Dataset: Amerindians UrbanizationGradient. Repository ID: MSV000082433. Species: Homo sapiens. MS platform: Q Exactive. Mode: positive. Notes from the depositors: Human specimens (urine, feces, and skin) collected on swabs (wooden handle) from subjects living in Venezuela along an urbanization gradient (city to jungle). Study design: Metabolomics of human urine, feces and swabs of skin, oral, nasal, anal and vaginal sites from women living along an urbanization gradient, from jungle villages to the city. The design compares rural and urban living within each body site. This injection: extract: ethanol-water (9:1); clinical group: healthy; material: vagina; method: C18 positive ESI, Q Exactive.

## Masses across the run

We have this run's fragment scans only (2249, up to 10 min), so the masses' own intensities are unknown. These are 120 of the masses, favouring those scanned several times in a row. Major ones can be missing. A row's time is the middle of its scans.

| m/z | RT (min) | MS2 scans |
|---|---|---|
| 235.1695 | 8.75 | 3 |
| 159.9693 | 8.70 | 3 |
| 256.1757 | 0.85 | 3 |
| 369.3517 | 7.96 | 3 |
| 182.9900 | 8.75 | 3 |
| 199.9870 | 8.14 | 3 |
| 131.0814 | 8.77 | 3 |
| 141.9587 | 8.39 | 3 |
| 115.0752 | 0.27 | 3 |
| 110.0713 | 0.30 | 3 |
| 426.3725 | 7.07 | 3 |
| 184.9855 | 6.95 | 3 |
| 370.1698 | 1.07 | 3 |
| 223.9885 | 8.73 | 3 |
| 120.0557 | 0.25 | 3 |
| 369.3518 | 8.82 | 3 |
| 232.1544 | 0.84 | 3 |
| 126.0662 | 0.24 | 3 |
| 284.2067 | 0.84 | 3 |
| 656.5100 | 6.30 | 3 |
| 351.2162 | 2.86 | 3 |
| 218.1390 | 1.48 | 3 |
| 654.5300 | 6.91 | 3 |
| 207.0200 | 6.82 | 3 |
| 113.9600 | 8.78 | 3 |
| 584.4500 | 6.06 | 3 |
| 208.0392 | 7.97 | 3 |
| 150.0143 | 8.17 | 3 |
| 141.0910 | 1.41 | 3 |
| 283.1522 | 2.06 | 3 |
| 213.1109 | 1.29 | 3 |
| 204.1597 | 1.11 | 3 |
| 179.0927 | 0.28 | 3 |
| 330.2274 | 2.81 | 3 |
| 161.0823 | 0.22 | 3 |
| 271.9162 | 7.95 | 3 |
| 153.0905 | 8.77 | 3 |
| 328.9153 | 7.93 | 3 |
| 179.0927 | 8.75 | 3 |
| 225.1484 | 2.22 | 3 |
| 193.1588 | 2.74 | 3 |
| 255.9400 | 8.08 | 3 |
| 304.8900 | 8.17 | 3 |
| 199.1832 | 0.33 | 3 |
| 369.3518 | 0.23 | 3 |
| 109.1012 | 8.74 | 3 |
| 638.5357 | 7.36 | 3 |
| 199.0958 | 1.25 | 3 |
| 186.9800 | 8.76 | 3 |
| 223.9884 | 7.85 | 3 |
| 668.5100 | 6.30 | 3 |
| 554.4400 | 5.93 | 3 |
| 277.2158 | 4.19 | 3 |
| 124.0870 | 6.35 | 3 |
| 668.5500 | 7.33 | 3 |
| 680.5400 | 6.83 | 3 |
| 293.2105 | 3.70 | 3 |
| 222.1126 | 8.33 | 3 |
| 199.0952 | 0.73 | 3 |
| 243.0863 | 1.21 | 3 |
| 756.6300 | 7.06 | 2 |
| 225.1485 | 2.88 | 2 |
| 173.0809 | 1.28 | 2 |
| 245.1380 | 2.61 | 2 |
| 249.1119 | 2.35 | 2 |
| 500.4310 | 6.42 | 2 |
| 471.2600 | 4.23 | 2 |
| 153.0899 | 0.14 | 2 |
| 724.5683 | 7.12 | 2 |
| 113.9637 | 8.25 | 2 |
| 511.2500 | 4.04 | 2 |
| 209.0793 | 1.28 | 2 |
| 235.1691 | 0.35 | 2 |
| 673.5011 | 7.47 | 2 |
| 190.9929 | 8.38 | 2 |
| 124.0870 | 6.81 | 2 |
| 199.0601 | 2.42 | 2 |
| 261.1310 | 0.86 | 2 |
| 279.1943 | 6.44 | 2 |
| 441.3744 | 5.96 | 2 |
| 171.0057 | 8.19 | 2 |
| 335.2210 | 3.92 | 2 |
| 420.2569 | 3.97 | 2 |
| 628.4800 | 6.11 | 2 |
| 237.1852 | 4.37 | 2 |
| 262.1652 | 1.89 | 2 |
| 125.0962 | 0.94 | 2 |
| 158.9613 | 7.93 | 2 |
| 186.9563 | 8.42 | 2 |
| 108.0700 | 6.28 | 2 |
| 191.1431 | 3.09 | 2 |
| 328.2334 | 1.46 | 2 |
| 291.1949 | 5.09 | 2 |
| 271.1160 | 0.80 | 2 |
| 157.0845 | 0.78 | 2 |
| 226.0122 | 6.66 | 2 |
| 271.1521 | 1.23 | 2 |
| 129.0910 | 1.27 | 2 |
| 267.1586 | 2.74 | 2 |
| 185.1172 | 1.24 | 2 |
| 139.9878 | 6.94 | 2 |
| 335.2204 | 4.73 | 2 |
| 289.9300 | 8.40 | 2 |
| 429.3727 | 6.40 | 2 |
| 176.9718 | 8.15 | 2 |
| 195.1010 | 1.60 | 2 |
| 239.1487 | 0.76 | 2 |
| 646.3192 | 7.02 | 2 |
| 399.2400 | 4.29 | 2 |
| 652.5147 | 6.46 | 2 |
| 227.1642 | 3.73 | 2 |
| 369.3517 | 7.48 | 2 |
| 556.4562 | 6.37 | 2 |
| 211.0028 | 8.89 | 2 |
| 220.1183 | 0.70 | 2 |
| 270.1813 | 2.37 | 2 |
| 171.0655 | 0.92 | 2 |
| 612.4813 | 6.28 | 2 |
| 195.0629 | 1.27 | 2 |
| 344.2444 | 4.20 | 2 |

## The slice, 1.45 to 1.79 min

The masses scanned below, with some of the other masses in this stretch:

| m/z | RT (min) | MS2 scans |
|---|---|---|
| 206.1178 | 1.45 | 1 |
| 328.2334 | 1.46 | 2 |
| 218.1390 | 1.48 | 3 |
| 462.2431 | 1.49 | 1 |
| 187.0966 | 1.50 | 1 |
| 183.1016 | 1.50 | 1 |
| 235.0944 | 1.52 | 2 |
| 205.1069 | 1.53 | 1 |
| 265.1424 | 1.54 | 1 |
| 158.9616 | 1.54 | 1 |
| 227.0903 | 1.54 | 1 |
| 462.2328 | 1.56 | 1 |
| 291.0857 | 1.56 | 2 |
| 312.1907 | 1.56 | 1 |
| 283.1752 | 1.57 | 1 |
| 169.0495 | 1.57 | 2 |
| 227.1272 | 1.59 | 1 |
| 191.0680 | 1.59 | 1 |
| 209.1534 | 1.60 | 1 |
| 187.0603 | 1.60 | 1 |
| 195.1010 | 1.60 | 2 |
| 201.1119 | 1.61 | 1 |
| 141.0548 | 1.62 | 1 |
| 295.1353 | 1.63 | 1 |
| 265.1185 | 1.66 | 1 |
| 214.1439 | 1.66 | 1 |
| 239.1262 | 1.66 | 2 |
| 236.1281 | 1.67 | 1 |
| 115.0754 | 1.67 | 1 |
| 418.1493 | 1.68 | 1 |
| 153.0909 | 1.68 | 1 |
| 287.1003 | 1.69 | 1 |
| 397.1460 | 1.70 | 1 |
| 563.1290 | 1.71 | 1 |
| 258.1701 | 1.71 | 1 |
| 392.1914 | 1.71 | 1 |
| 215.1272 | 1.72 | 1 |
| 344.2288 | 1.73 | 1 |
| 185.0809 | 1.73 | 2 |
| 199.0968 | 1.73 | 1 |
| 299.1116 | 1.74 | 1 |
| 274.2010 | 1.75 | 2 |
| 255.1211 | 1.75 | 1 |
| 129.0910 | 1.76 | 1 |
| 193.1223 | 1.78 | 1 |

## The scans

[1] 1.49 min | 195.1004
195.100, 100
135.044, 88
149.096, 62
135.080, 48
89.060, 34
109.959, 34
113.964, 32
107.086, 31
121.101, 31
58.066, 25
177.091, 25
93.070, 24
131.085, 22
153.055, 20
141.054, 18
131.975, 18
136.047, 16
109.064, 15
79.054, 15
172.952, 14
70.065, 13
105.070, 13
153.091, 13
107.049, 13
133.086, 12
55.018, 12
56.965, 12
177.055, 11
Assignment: Precursor loses H2O to 177.091, C2H2O to 153.091, C3H6 to 153.055, CH2O2 + H2O to 131.085. Small ions: 153.055 C8H9O3+, 131.085 C10H11+, 107.086 C8H11+, 107.049 C7H7O+, 105.070 C8H9+, 93.070 C7H9+, 89.060 C4H9O2+, 79.054 C6H7+, 70.065 C4H8N+, 58.066 C3H8N+, 55.018 C3H3O+. No formula scored well. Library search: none.

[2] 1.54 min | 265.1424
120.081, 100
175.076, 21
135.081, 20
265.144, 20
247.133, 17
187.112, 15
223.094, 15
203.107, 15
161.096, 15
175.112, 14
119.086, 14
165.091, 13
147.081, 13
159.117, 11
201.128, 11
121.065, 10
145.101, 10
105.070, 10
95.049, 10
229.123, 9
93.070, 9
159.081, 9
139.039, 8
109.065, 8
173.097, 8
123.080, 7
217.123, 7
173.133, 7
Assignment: Precursor loses H2O to 247.133, CH2O2 + H2O to 201.128, C6H10O4 to 119.086. Small ions: 173.133 C13H17+, 159.117 C12H15+, 145.101 C11H13+, 139.039 C7H7O3+, 121.065 C8H9O+, 120.081 C8H10N+, 119.086 C9H11+, 109.065 C7H9O+, 105.070 C8H9+, 95.049 C6H7O+, 93.070 C7H9+. No formula scored well. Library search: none.

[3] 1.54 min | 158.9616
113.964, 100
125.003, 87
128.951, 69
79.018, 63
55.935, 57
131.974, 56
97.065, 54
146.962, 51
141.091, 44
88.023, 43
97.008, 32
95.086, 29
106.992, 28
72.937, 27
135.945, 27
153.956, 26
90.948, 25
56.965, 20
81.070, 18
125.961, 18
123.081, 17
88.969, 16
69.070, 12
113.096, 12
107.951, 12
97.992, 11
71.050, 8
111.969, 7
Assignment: Likely salt cluster ion. Confidence 0.80.

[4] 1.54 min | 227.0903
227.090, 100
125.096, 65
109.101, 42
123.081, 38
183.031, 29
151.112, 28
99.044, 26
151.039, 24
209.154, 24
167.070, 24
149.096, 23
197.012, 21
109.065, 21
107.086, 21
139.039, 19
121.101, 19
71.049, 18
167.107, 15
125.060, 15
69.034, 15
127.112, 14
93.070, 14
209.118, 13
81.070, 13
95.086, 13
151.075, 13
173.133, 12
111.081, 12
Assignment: Precursor loses C2H4O2 to 167.070. Small ions: 167.107 C10H15O2+, 151.112 C10H15O+, 139.039 C7H7O3+, 127.112 C8H15O+, 125.060 C7H9O2+, 111.081 C7H11O+, 109.101 C8H13+, 109.065 C7H9O+, 107.086 C8H11+, 99.044 C5H7O2+, 95.086 C7H11+, 93.070 C7H9+, 81.070 C6H9+, 71.049 C4H7O+, 69.034 C4H5O+. No formula scored well. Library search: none.

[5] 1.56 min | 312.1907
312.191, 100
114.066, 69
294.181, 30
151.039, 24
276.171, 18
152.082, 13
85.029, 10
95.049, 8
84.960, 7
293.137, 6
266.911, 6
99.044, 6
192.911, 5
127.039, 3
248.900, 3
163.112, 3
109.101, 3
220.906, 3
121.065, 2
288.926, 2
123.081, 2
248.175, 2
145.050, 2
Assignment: Precursor loses H2O to 294.181, 2 H2O to 276.171. Small ions: 152.082 C7H10N3O+, 114.066 C4H8N3O+, 99.044 C5H7O2+, 95.049 C6H7O+, 85.029 C4H5O2+. No formula scored well. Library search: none.

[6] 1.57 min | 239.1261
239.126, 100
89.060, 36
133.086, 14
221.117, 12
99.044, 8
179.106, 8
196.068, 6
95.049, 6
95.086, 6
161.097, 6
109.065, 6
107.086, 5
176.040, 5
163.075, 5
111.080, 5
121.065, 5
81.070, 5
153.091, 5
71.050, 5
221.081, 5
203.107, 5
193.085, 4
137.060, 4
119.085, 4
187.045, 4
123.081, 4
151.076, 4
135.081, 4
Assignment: Tentative composition C11H20NaO4+. The call may need more than this one scan. Confidence 0.66.
Annotated peaks:
  m/z 71.050 C4H7O+ (C7H13NaO3 lost)
  m/z 81.070 C6H9+ (C5H11NaO4 lost)
  m/z 89.060 C4H9O2+ (C7H11NaO2 lost)
  m/z 95.049 C6H7O+
  m/z 95.086 C7H11+ (C4H9NaO4 lost)
  m/z 99.044 C5H7O2+ (C6H13NaO2 lost)
  m/z 107.086 C8H11+
  m/z 109.065 C7H9O+
  m/z 111.080 C7H11O+ (C4H9NaO3 lost)
  m/z 119.085 C9H11+
  m/z 121.065 C8H9O+
  m/z 137.060 C8H9O2+
  m/z 151.076 C9H11O2+
  m/z 153.091 C9H13O2+
  m/z 161.097 C11H13O+
  m/z 179.106 C11H15O2+
  m/z 239.126 C11H20NaO4+ precursor

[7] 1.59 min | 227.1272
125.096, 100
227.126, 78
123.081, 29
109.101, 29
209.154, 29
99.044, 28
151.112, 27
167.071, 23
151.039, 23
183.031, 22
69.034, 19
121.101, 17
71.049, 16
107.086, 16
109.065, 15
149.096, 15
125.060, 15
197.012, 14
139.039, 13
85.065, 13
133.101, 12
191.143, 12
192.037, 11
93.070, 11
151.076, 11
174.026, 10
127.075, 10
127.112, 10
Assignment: Tentative formulas, best first: C12H19O4+ 0.84. If C12H19O4+: assigned product ions: 167.071 C9H11O3+, 151.112 C10H15O+, 151.076 C9H11O2+, 139.039 C7H7O3+, 127.112 C8H15O+, 127.075 C7H11O2+, 125.060 C7H9O2+, 109.101 C8H13+, 109.065 C7H9O+, 107.086 C8H11+, 99.044 C5H7O2+, 93.070 C7H9+, 85.065 C5H9O+, 71.049 C4H7O+, 69.034 C4H5O+. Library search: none.

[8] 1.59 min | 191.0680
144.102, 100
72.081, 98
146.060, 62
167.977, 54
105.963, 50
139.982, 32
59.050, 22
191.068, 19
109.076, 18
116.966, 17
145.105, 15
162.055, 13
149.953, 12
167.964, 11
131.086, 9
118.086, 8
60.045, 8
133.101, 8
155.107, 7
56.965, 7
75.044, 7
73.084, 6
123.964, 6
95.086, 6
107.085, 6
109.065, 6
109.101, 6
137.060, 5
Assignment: Tentative composition C9H12NaO3+. This scan alone may not settle the call. Some main peaks are unassigned, so the spectrum may be mixed.

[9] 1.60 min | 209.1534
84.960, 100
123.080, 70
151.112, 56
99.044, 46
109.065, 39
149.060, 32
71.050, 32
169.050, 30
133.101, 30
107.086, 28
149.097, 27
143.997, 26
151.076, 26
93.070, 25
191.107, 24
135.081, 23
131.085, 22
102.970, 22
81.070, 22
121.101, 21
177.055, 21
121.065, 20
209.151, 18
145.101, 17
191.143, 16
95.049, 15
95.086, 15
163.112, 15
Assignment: Ion C13H21O2+, likely [M+H]+ of C13H20O2; structure open. Confidence 0.81.
Annotated peaks:
  m/z 71.050 C4H7O+ (C9H14O lost)
  m/z 81.070 C6H9+ (C7H12O2 lost)
  m/z 93.070 C7H9+ (C6H12O2 lost)
  m/z 95.049 C6H7O+ (C7H14O lost)
  m/z 95.086 C7H11+ (C6H10O2 lost)
  m/z 99.044 C5H7O2+ (C8H14 lost)
  m/z 107.086 C8H11+ (C5H10O2 lost)
  m/z 109.065 C7H9O+ (C6H12O lost)
  m/z 121.065 C8H9O+ (C5H12O lost)
  m/z 131.085 C10H11+
  m/z 145.101 C11H13+
  m/z 151.076 C9H11O2+ (C4H10 lost)
  m/z 151.112 C10H15O+ (C3H6O lost)
  m/z 163.112 C11H15O+ (C2H6O lost)
  m/z 191.143 C13H19O+ (H2O lost)

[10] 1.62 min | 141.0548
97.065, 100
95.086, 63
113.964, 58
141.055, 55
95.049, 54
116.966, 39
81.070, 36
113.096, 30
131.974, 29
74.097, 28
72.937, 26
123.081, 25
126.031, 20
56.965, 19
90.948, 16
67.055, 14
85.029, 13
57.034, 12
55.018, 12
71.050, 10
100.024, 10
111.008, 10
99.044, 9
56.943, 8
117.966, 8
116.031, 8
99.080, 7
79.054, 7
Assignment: Ion C7H9O3+, likely [M+H]+ of C7H8O3; structure open.

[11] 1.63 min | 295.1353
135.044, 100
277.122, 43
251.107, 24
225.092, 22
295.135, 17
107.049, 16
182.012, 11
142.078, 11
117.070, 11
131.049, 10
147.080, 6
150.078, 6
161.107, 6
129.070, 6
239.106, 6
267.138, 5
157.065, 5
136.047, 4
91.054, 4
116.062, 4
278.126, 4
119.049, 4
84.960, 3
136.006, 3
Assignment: Small ions: 150.078 C6H8N5+, 129.070 C10H9+, 117.070 C9H9+, 107.049 C7H7O+. No formula scored well. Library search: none.

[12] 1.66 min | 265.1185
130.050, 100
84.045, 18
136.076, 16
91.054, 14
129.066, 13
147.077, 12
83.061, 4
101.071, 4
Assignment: Phenylacetylglutamine, C13H16N2O4, [M+H]+, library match (level 2). SMILES NC(=O)CCC(NC(=O)Cc1ccccc1)C(=O)O.
Annotated peaks:
  m/z 83.061 C4H7N2+ (C9H10O4 lost)
  m/z 84.045 C4H6NO+ (C9H11NO3 lost)
  m/z 91.054 C7H7+ benzyl/tropylium
  m/z 101.071 C4H9N2O+ (C9H8O3 lost)
  m/z 129.066 C5H9N2O2+ (C8H8O2 lost)
  m/z 130.050 C5H8NO3+ (C8H9NO lost)
  m/z 136.076 C8H10NO+ (C5H7NO3 lost)
  m/z 147.077 C5H11N2O3+ (C8H6O lost)

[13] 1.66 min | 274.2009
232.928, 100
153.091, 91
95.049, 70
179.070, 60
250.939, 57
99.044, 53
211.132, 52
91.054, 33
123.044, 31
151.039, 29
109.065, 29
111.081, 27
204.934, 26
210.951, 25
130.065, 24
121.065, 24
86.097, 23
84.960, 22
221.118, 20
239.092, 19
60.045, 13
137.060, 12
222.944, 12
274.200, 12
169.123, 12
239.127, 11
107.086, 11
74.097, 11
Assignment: Tentative composition C14H28NO4+. This scan alone may not settle the call.

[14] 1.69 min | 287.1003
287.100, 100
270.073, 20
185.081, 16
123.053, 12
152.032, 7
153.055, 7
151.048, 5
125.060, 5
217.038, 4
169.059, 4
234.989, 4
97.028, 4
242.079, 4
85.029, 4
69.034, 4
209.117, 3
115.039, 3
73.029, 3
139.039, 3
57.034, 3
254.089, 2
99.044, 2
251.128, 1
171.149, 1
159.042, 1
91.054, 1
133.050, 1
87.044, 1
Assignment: Comes out with scan 12, and the two masses fit one molecule, C13H16N2O4, as [M+H]+ there and [M+Na]+ here. Likely Phenylacetylglutamine, NC(=O)CCC(NC(=O)Cc1ccccc1)C(=O)O or a close isomer (C13H16N2O4, [M+Na]+). Confidence 0.89.
Structure candidates for C13H16N2O4 [M+Na]+, most likely first:
  Phenylacetylglutamine, NC(=O)CCC(NC(=O)Cc1ccccc1)C(=O)O, p=0.32
  something else, p=0.68
Annotated peaks:
  m/z 57.034 C3H5O+
  m/z 69.034 C4H5O+
  m/z 73.029 C3H5O2+
  m/z 85.029 C4H5O2+
  m/z 87.044 C4H7O2+
  m/z 91.054 C7H7+ (C6H9N2NaO4 lost)
  m/z 97.028 C5H5O2+ (C8H11N2NaO2 lost)
  m/z 99.044 C5H7O2+ (C8H9N2NaO2 lost)
  m/z 115.039 C5H7O3+ (C8H9N2NaO lost)
  m/z 123.053 C4H8N2NaO+ (C9H8O3 lost)
  m/z 125.060 C7H9O2+ (C6H7N2NaO2 lost)
  m/z 133.050 C5H9O4+ (C8H7N2Na lost)
  m/z 139.039 C7H7O3+ (C6H9N2NaO lost)
  m/z 151.048 C5H8N2NaO2+ (C8H8O2 lost)
  m/z 152.032 C5H7NNaO3+ (C8H9NO lost)
  m/z 153.055 C8H9O3+ (C5H7N2NaO lost)
  m/z 159.042 C8H8NaO2+ (C5H8N2O2 lost)
  m/z 169.059 C5H10N2NaO3+ (C8H6O lost)
  m/z 185.081 C9H13O4+ (C4H3N2Na lost)
  m/z 242.079 C12H13NNaO3+ (CH3NO lost)
  m/z 270.073 C13H13NNaO4+ (NH3 lost)
  m/z 287.100 C13H16N2NaO4+ precursor

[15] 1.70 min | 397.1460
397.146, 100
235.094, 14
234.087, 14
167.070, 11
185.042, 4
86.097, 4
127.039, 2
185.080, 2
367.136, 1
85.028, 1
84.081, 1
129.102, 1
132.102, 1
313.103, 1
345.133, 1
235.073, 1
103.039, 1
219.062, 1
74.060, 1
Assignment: Precursor loses C6H10O5 to 235.094. Small ions: 129.102 C6H13N2O+, 86.097 C5H12N+, 85.028 C4H5O2+, 84.081 C5H10N+. Tentative formulas, best first: C15H21N6O7+ 0.14. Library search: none.

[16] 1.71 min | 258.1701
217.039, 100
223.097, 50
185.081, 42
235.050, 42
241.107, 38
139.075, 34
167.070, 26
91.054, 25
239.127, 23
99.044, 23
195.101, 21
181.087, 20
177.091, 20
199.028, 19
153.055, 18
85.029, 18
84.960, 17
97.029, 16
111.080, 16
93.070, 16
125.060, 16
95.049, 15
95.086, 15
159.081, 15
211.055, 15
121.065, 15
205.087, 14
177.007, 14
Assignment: Ion C13H24NO4+, likely [M+NH4]+ of C13H20O4; structure open. Confidence 0.76.
Annotated peaks:
  m/z 85.029 C4H5O2+ (C9H19NO2 lost)
  m/z 91.054 C7H7+
  m/z 93.070 C7H9+ (C6H15NO4 lost)
  m/z 95.049 C6H7O+ (C7H17NO3 lost)
  m/z 95.086 C7H11+ (C6H13NO4 lost)
  m/z 97.029 C5H5O2+ (C8H19NO2 lost)
  m/z 99.044 C5H7O2+ (C8H17NO2 lost)
  m/z 111.080 C7H11O+ (C6H13NO3 lost)
  m/z 121.065 C8H9O+
  m/z 125.060 C7H9O2+ (C6H15NO2 lost)
  m/z 139.075 C8H11O2+ (C5H13NO2 lost)
  m/z 159.081 C11H11O+
  m/z 177.091 C11H13O2+
  m/z 181.087 C10H13O3+
  m/z 185.081 C9H13O4+ (C4H11N lost)
  m/z 195.101 C11H15O3+

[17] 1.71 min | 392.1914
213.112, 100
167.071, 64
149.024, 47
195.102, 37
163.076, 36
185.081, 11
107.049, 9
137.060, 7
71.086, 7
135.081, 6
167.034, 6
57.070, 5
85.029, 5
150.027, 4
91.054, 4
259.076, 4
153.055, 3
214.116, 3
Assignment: [M+NH4]+ of C17H26O9; a weak lead is Dihydrosyringin, COc1cc(CCCO)cc(OC)c1OC1OC(CO)C(O)C(O)C1O or something close to it. Confidence 0.62. Class: Organooxygen compounds.
Annotated peaks:
  m/z 57.070 C4H9+
  m/z 71.086 C5H11+
  m/z 85.029 C4H5O2+
  m/z 91.054 C7H7+
  m/z 107.049 C7H7O+
  m/z 137.060 C8H9O2+
  m/z 149.024 C8H5O3+
  m/z 163.076 C10H11O2+
  m/z 167.034 C8H7O4+
  m/z 167.071 C9H11O3+
  m/z 185.081 C9H13O4+
  m/z 195.102 C11H15O3+ (C6H15NO6 lost)
  m/z 213.112 C11H17O4+ (C6H13NO5 lost)

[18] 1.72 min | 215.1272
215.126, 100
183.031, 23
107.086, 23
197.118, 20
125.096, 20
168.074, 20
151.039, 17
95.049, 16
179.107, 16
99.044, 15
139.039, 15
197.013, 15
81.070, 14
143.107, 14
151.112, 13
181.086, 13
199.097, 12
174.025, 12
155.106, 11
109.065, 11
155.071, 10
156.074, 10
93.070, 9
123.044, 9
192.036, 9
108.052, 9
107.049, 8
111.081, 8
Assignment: Precursor loses H2O to 197.118, 2 H2O to 179.107, C2H4O2 to 155.106, CH2O2 + H2O to 151.112. Small ions: 155.071 C8H11O3+, 151.112 C10H15O+, 111.081 C7H11O+, 109.065 C7H9O+, 107.086 C8H11+, 99.044 C5H7O2+, 95.049 C6H7O+, 93.070 C7H9+, 81.070 C6H9+. No formula scored well. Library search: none.

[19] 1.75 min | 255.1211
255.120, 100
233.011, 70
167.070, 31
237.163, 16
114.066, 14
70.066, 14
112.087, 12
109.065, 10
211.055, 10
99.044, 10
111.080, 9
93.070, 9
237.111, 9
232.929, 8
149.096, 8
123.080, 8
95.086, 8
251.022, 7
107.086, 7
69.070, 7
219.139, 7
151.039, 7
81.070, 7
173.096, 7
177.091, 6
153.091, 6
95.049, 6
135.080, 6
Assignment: Precursor loses H2O to 237.111. Small ions: 114.066 C4H8N3O+, 112.087 C5H10N3+, 109.065 C7H9O+, 107.086 C8H11+, 99.044 C5H7O2+, 95.086 C7H11+, 95.049 C6H7O+, 93.070 C7H9+, 81.070 C6H9+, 70.066 C4H8N+, 69.070 C5H9+. No formula scored well. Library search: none.

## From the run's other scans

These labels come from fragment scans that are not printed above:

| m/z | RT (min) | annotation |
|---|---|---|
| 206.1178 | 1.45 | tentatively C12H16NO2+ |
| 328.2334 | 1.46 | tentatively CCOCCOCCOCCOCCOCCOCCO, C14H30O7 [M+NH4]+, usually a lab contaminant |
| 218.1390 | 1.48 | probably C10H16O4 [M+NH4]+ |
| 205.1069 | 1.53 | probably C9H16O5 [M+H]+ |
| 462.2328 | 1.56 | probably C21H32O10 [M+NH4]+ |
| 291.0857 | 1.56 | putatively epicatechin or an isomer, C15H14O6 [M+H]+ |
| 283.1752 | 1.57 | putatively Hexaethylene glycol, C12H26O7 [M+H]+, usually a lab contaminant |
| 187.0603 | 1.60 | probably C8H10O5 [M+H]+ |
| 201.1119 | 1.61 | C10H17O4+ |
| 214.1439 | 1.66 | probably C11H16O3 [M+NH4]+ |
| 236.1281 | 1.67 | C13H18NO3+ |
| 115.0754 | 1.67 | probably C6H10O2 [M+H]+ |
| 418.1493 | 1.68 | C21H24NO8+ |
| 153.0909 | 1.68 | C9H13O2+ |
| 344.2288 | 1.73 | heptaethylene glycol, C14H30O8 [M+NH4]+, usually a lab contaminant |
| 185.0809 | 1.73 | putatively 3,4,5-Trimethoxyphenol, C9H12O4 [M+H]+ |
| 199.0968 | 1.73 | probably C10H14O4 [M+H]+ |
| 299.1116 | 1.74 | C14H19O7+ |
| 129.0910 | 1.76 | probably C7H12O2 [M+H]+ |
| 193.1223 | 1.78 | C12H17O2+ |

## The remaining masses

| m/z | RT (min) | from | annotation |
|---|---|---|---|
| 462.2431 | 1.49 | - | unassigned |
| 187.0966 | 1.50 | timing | probably [M+H-H2O]+ of the molecule that gives 205.1069 (C9H16O5) |
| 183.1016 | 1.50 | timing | probably [M+H-H2O]+ of the molecule that gives 218.1390 (C10H16O4) |
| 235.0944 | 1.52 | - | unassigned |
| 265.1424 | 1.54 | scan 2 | unassigned |
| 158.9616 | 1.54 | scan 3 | probably a salt cluster ion |
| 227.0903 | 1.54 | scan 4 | unassigned |
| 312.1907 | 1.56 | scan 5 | unassigned |
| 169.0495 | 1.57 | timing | probably [M+H-H2O]+ of the molecule that gives 187.0603 (C8H10O5) |
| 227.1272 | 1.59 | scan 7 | unassigned |
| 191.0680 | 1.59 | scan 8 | tentatively C9H12NaO3+ (the spectrum may be mixed) |
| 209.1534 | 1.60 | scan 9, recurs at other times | probably C13H20O2 [M+H]+ (perhaps background, or a peak's tail) |
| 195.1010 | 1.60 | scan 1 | unassigned |
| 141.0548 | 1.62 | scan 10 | probably C7H8O3 [M+H]+ |
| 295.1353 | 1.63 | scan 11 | unassigned |
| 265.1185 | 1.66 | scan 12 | putatively Phenylacetylglutamine, C13H16N2O4 [M+H]+ |
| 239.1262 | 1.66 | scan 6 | tentatively C11H20NaO4+ |
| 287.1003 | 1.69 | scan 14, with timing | probably [M+Na]+ of the molecule that gives 265.1185 (putatively Phenylacetylglutamine) |
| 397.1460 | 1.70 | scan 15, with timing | probably [M+Na]+ of the molecule that gives 392.1914 (tentatively Dihydrosyringin or an isomer) |
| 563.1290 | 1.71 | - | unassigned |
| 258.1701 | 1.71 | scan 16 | probably C13H20O4 [M+NH4]+ |
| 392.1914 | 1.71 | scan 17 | tentatively Dihydrosyringin or an isomer, C17H26O9 [M+NH4]+ |
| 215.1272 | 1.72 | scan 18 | unassigned |
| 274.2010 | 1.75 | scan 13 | tentatively C14H28NO4+ |
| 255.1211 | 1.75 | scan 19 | unassigned |

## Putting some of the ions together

- At 1.48 min, 2 masses probably come from one molecule, C10H16O4: 218.1390 [M+NH4]+ and 183.1016 [M+H-H2O]+.
- At 1.53 min, 2 masses probably come from one molecule, C9H16O5: 205.1069 [M+H]+ and 187.0966 [M+H-H2O]+.
- At 1.60 min, 2 masses probably come from one molecule, C8H10O5: 187.0603 [M+H]+ and 169.0495 [M+H-H2O]+.
- At 1.66 min, 2 masses probably come from one molecule, putatively Phenylacetylglutamine (C13H16N2O4): 265.1185 [M+H]+ and 287.1003 [M+Na]+.
- At 1.71 min, 2 masses probably come from one molecule, tentatively Dihydrosyringin or an isomer (C17H26O9): 392.1914 [M+NH4]+ and 397.1460 [M+Na]+.